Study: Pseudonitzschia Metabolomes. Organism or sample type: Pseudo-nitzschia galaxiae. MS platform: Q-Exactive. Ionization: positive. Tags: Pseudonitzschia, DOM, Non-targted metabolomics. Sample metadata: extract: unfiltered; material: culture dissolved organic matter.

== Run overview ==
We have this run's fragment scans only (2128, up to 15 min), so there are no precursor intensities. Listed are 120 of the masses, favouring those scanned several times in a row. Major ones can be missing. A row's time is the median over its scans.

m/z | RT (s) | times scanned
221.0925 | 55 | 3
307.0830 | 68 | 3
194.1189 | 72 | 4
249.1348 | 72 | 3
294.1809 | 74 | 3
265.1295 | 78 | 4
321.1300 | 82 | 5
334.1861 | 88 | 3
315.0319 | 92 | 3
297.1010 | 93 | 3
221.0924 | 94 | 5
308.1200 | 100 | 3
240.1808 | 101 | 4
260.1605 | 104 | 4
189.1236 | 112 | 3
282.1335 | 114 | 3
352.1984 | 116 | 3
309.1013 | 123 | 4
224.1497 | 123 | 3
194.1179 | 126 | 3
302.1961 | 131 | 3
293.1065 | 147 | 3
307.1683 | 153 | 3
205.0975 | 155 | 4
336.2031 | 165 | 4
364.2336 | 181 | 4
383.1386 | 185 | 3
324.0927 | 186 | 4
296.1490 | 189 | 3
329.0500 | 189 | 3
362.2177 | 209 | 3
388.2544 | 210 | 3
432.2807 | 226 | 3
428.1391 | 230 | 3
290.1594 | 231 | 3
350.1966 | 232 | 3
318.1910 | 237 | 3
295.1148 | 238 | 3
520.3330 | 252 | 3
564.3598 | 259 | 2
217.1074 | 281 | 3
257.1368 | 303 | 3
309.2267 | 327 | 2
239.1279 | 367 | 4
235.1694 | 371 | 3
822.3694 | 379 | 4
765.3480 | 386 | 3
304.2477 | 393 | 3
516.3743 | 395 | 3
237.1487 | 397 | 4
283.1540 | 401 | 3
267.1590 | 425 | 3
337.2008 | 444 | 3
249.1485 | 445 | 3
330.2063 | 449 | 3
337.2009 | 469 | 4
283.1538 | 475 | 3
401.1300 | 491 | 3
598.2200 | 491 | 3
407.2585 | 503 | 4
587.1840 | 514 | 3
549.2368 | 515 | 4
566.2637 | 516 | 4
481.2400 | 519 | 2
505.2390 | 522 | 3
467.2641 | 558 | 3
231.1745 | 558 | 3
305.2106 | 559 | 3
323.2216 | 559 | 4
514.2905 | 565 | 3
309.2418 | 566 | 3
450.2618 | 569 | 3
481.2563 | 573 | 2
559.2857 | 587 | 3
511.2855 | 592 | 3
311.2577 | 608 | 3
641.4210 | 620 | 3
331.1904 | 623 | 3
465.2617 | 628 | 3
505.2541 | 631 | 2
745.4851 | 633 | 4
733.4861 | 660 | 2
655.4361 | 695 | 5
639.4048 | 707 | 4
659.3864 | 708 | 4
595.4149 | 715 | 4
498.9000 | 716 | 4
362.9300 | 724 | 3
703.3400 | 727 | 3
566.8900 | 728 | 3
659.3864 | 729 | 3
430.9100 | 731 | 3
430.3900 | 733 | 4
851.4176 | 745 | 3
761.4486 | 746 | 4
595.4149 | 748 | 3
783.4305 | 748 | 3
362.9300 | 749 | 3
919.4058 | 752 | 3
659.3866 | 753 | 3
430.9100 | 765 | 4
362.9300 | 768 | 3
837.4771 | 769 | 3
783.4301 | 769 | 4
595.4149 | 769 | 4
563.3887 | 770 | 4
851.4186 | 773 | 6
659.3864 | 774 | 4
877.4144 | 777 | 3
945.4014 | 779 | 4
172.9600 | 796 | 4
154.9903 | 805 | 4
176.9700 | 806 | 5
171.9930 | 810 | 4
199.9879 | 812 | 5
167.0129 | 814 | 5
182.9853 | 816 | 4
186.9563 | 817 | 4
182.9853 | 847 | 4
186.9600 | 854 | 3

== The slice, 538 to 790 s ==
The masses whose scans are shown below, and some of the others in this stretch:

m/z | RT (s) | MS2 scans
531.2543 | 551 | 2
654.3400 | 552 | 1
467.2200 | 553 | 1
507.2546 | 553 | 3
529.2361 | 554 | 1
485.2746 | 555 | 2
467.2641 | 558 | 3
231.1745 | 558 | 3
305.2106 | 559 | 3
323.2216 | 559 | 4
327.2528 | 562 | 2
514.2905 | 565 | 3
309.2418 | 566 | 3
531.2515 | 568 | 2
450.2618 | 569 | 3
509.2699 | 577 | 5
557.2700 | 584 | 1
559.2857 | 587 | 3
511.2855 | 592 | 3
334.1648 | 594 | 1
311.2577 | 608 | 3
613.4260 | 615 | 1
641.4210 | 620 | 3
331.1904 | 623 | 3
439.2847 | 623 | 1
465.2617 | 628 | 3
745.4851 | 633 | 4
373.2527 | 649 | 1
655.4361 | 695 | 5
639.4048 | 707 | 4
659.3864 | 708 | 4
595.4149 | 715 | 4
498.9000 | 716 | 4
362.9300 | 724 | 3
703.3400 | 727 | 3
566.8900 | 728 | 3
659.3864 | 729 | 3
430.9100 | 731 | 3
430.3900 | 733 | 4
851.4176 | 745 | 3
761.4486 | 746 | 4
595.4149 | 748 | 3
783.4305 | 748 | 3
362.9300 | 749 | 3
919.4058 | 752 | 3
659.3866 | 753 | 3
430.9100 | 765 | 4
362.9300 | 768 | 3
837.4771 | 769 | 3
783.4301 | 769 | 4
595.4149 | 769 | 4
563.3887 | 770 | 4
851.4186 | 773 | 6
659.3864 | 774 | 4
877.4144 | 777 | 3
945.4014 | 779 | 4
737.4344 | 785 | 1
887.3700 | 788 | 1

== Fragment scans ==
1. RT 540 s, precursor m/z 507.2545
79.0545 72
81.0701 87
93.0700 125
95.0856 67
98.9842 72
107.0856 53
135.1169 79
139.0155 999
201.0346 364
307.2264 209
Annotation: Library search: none. No formula scored well. Low-mass fragments fit 135.1169 C10H15+, 107.0856 C8H11+, 95.0856 C7H11+, 93.0700 C7H9+, 81.0701 C6H9+, 79.0545 C6H7+.

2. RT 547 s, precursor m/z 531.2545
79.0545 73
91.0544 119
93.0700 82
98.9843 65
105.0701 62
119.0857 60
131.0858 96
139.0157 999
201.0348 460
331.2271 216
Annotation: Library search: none. Ranked ion formulas (unconfirmed): C26H44O7PS+, score 0.09. Low-mass fragments fit 131.0858 C10H11+, 119.0857 C9H11+, 105.0701 C8H9+, 93.0700 C7H9+, 91.0544 C7H7+, 79.0545 C6H7+.

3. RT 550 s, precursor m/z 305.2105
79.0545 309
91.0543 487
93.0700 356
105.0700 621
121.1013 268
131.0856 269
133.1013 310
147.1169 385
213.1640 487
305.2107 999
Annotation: A weak lead: MG 16:4, C19H30O4, [M+H-H2O]+. (p = 0.64).
Assigned peaks: 79.0545 = C6H7+; 91.0543 = C7H7+; 93.0700 = C7H9+; 105.0700 = C8H9+; 121.1013 = C9H13+ loss of C10H16O3; 131.0856 = C10H11+ loss of C9H18O3; 133.1013 = C10H13+ loss of C9H16O3; 147.1169 = C11H15+ loss of C8H14O3; 213.1640 = C16H21+ loss of C3H8O3; 305.2107 = C19H29O3+ precursor

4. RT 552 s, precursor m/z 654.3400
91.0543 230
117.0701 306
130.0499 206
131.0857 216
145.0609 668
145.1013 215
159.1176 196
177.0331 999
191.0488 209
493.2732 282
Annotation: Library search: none. No formula scored well. Low-mass fragments fit 145.1013 C11H13+, 145.0609 C5H9N2O3+, 131.0857 C10H11+, 130.0499 C5H8NO3+, 117.0701 C9H9+, 91.0543 C7H7+. Possible markers: 91.0543 (benzyl or tropylium).

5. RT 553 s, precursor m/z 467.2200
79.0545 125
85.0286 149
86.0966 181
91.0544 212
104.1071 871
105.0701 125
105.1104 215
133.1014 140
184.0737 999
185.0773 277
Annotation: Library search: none. No formula scored well. Low-mass fragments fit 133.1014 C10H13+, 105.0701 C8H9+, 104.1071 C5H14NO+, 91.0544 C7H7+, 86.0966 C5H12N+, 85.0286 C4H5O2+, 79.0545 C6H7+. Possible markers: 104.1071 (choline), 91.0544 (benzyl or tropylium).

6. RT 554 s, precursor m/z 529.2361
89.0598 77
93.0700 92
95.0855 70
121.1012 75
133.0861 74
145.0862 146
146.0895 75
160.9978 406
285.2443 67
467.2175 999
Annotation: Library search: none. No formula scored well. Low-mass fragments fit 145.0862 C7H13O3+, 133.0861 C6H13O3+, 121.1012 C9H13+, 95.0855 C7H11+, 93.0700 C7H9+, 89.0598 C4H9O2+.

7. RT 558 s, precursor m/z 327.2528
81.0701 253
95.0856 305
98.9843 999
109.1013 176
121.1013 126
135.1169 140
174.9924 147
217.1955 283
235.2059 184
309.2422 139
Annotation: Ion formula C19H35O4+; adduct and structure open. (p = 0.99).
Assigned peaks: 81.0701 = C6H9+; 95.0856 = C7H11+; 109.1013 = C8H13+; 121.1013 = C9H13+; 135.1169 = C10H15+ loss of C9H20O4; 217.1955 = C16H25+; 235.2059 = C16H27O+ loss of C3H8O3; 309.2422 = C19H33O3+ loss of H2O

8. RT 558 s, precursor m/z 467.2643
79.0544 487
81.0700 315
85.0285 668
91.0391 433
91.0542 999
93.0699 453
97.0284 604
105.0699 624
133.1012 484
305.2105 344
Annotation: Likely the lipid MGMG 16:4 (C25H40O9, [M+H-H2O]+). (p = 0.78).
Assigned peaks: 79.0544 = C6H7+; 81.0700 = C6H9+; 85.0285 = C4H5O2+; 91.0391 = C3H7O3+; 91.0542 = C7H7+; 93.0699 = C7H9+; 97.0284 = C5H5O2+; 105.0699 = C8H9+; 133.1012 = C10H13+

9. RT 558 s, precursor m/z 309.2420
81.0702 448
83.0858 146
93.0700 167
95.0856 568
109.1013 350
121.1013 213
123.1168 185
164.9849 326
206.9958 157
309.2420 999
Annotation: A weak lead: MG 16:2, C19H34O4, [M+H-H2O]+. (p = 0.57).
Assigned peaks: 81.0702 = C6H9+; 83.0858 = C6H11+; 93.0700 = C7H9+; 95.0856 = C7H11+; 109.1013 = C8H13+; 121.1013 = C9H13+ loss of C10H20O3; 123.1168 = C9H15+ loss of C10H18O3; 309.2420 = C19H33O3+ precursor

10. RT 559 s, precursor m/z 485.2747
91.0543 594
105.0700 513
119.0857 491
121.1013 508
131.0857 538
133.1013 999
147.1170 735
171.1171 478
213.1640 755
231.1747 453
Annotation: Elutes with scan 8, and together they fit one molecule, C25H40O9, as [M+H-H2O]+ there and [M+H]+ here. A weak lead: MGMG 16:4, C25H40O9, [M+H]+. (p = 0.60).
Assigned peaks: 91.0543 = C7H7+; 105.0700 = C8H9+; 119.0857 = C9H11+; 121.1013 = C9H13+; 131.0857 = C10H11+; 133.1013 = C10H13+; 147.1170 = C11H15+; 171.1171 = C13H15+; 213.1640 = C16H21+; 231.1747 = C16H23O+

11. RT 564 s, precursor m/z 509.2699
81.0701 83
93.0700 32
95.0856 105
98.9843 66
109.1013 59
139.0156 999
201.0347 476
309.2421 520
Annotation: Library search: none. No formula scored well. Low-mass fragments fit 109.1013 C8H13+, 95.0856 C7H11+, 81.0701 C6H9+.

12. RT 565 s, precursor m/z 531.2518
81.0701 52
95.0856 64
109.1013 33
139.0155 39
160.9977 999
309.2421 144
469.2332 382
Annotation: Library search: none. No formula scored well. Low-mass fragments fit 95.0856 C7H11+, 81.0701 C6H9+.

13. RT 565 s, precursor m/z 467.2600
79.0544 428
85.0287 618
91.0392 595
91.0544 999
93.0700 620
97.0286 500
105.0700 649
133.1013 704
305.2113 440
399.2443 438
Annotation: Tentative composition C23H40NaO8+. This spectrum alone may not be enough to confirm it. (p = 0.57).
Assigned peaks: 79.0544 = C6H7+; 85.0287 = C4H5O2+; 91.0392 = C3H7O3+; 91.0544 = C7H7+; 93.0700 = C7H9+; 97.0286 = C5H5O2+; 105.0700 = C8H9+; 133.1013 = C10H13+; 305.2113 = C19H29O3+

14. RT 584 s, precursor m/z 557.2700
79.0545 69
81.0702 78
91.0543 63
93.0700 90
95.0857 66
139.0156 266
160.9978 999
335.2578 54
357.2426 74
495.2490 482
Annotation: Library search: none. No formula scored well. Low-mass fragments fit 95.0857 C7H11+, 93.0700 C7H9+, 91.0543 C7H7+, 81.0702 C6H9+, 79.0545 C6H7+.

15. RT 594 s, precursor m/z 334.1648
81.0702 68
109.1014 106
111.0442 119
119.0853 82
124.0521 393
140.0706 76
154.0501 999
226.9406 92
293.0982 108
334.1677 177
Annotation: Tentative composition C18H24NO5+. (p = 0.79).
Assigned peaks: 81.0702 = C6H9+; 109.1014 = C8H13+; 111.0442 = C6H7O2+; 119.0853 = C9H11+; 124.0521 = C7H8O2+•; 140.0706 = C7H10NO2+ loss of C11H14O3; 154.0501 = C7H8NO3+ loss of C11H16O2; 334.1677 = C18H24NO5+ precursor

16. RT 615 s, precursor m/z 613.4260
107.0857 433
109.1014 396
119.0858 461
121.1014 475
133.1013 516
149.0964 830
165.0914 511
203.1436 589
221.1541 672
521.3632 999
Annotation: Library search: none. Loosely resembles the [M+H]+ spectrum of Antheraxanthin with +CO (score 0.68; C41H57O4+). Ranked ion formulas (unconfirmed): C41H57O4+, score 0.72. The first would be C41H56O4 as [M+H]+. Assuming C41H57O4+: assigned product ions: 521.3632 C34H49O4+, 221.1541 C14H21O2+, 203.1436 C14H19O+, 165.0914 C10H13O2+, 149.0964 C10H13O+, 133.1013 C10H13+, 121.1014 C9H13+, 119.0858 C9H11+, 109.1014 C8H13+, 107.0857 C8H11+.

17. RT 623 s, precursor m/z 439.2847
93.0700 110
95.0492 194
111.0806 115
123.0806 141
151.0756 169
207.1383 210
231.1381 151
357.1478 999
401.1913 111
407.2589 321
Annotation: Tentative composition C28H39O4+. (p = 0.63).
Assigned peaks: 93.0700 = C7H9+; 95.0492 = C6H7O+; 111.0806 = C7H11O+; 123.0806 = C8H11O+; 151.0756 = C9H11O2+; 207.1383 = C13H19O2+; 231.1381 = C15H19O2+; 407.2589 = C27H35O3+ loss of CH4O

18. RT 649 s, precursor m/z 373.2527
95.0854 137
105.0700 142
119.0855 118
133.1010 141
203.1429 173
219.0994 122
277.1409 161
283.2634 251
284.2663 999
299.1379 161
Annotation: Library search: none. No formula scored well. Low-mass fragments fit 133.1010 C10H13+, 119.0855 C9H11+, 105.0700 C8H9+, 95.0854 C7H11+.

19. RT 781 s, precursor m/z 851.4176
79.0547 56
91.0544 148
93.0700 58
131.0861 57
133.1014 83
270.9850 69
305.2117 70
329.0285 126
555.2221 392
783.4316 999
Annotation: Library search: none. No formula scored well. Low-mass fragments fit 133.1014 C10H13+, 131.0861 C10H11+, 93.0700 C7H9+, 91.0544 C7H7+, 79.0547 C6H7+.

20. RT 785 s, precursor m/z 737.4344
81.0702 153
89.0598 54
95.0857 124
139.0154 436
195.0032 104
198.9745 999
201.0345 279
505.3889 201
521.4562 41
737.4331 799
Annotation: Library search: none. No formula scored well. Low-mass fragments fit 95.0857 C7H11+, 89.0598 C4H9O2+, 81.0702 C6H9+.

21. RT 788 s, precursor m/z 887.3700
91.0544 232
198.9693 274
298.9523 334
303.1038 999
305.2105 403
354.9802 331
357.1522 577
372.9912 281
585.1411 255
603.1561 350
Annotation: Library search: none. No formula scored well. Low-mass fragments fit 91.0544 C7H7+. Possible markers: 91.0544 (benzyl or tropylium).

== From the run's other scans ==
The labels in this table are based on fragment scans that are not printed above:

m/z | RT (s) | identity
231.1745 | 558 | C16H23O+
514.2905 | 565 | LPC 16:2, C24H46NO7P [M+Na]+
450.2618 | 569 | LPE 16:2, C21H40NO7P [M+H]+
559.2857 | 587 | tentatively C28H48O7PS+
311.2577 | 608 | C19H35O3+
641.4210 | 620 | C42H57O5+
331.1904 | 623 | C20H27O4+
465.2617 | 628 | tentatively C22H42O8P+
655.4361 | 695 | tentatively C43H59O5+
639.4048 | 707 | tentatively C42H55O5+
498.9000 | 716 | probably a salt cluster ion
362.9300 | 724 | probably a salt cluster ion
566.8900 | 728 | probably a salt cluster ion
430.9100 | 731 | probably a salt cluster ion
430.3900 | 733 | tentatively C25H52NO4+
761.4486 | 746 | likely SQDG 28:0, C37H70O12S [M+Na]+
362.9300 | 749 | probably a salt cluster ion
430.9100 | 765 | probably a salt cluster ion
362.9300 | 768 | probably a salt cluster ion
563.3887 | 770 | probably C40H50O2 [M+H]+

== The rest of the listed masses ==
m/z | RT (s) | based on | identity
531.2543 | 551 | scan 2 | unlabelled
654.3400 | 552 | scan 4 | unlabelled
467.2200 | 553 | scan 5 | unlabelled
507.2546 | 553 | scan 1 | unlabelled
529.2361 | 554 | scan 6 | unlabelled
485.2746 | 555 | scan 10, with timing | probably [M+H]+ of the molecule that gives 467.2641 (likely MGMG 16:4)
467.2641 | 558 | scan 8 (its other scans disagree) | likely MGMG 16:4, C25H40O9 [M+H-H2O]+
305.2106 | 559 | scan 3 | tentatively MG 16:4, C19H30O4 [M+H-H2O]+
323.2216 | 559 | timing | probably [M+H]+ of the molecule that gives 305.2106 (tentatively MG 16:4)
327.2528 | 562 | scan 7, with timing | probably [M+H]+ of the molecule that gives 309.2418 (tentatively MG 16:2)
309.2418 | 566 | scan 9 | tentatively MG 16:2, C19H34O4 [M+H-H2O]+
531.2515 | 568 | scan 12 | unlabelled
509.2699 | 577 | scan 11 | unlabelled
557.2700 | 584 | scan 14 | unlabelled
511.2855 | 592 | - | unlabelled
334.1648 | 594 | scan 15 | tentatively C18H24NO5+
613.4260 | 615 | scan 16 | unlabelled
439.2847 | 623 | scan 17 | tentatively C28H39O4+
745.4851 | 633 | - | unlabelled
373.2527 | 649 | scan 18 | unlabelled
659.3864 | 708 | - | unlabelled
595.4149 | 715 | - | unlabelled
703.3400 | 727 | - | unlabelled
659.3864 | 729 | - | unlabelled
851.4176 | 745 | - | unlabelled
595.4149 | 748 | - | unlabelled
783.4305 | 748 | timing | probably [M+2Na-H]+ of the molecule that gives 761.4486 (likely SQDG 28:0)
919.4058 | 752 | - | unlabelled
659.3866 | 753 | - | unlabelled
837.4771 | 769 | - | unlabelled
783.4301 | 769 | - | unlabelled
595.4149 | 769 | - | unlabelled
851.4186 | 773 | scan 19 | unlabelled
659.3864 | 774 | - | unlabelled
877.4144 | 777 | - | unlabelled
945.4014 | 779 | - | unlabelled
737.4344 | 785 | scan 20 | unlabelled
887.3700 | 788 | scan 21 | unlabelled

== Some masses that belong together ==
- At 558 s, 2 masses probably come from one molecule, likely MGMG 16:4 (C25H40O9): 467.2641 [M+H-H2O]+ and 485.2746 [M+H]+.
- At 559 s, 2 masses probably come from one molecule, tentatively MG 16:4 (C19H30O4): 305.2106 [M+H-H2O]+ and 323.2216 [M+H]+.
- At 566 s, 2 masses probably come from one molecule, tentatively MG 16:2 (C19H34O4): 309.2418 [M+H-H2O]+ and 327.2528 [M+H]+.
- At 746 s, 2 masses probably come from one molecule, likely SQDG 28:0 (C37H70O12S): 761.4486 [M+Na]+ and 783.4305 [M+2Na-H]+.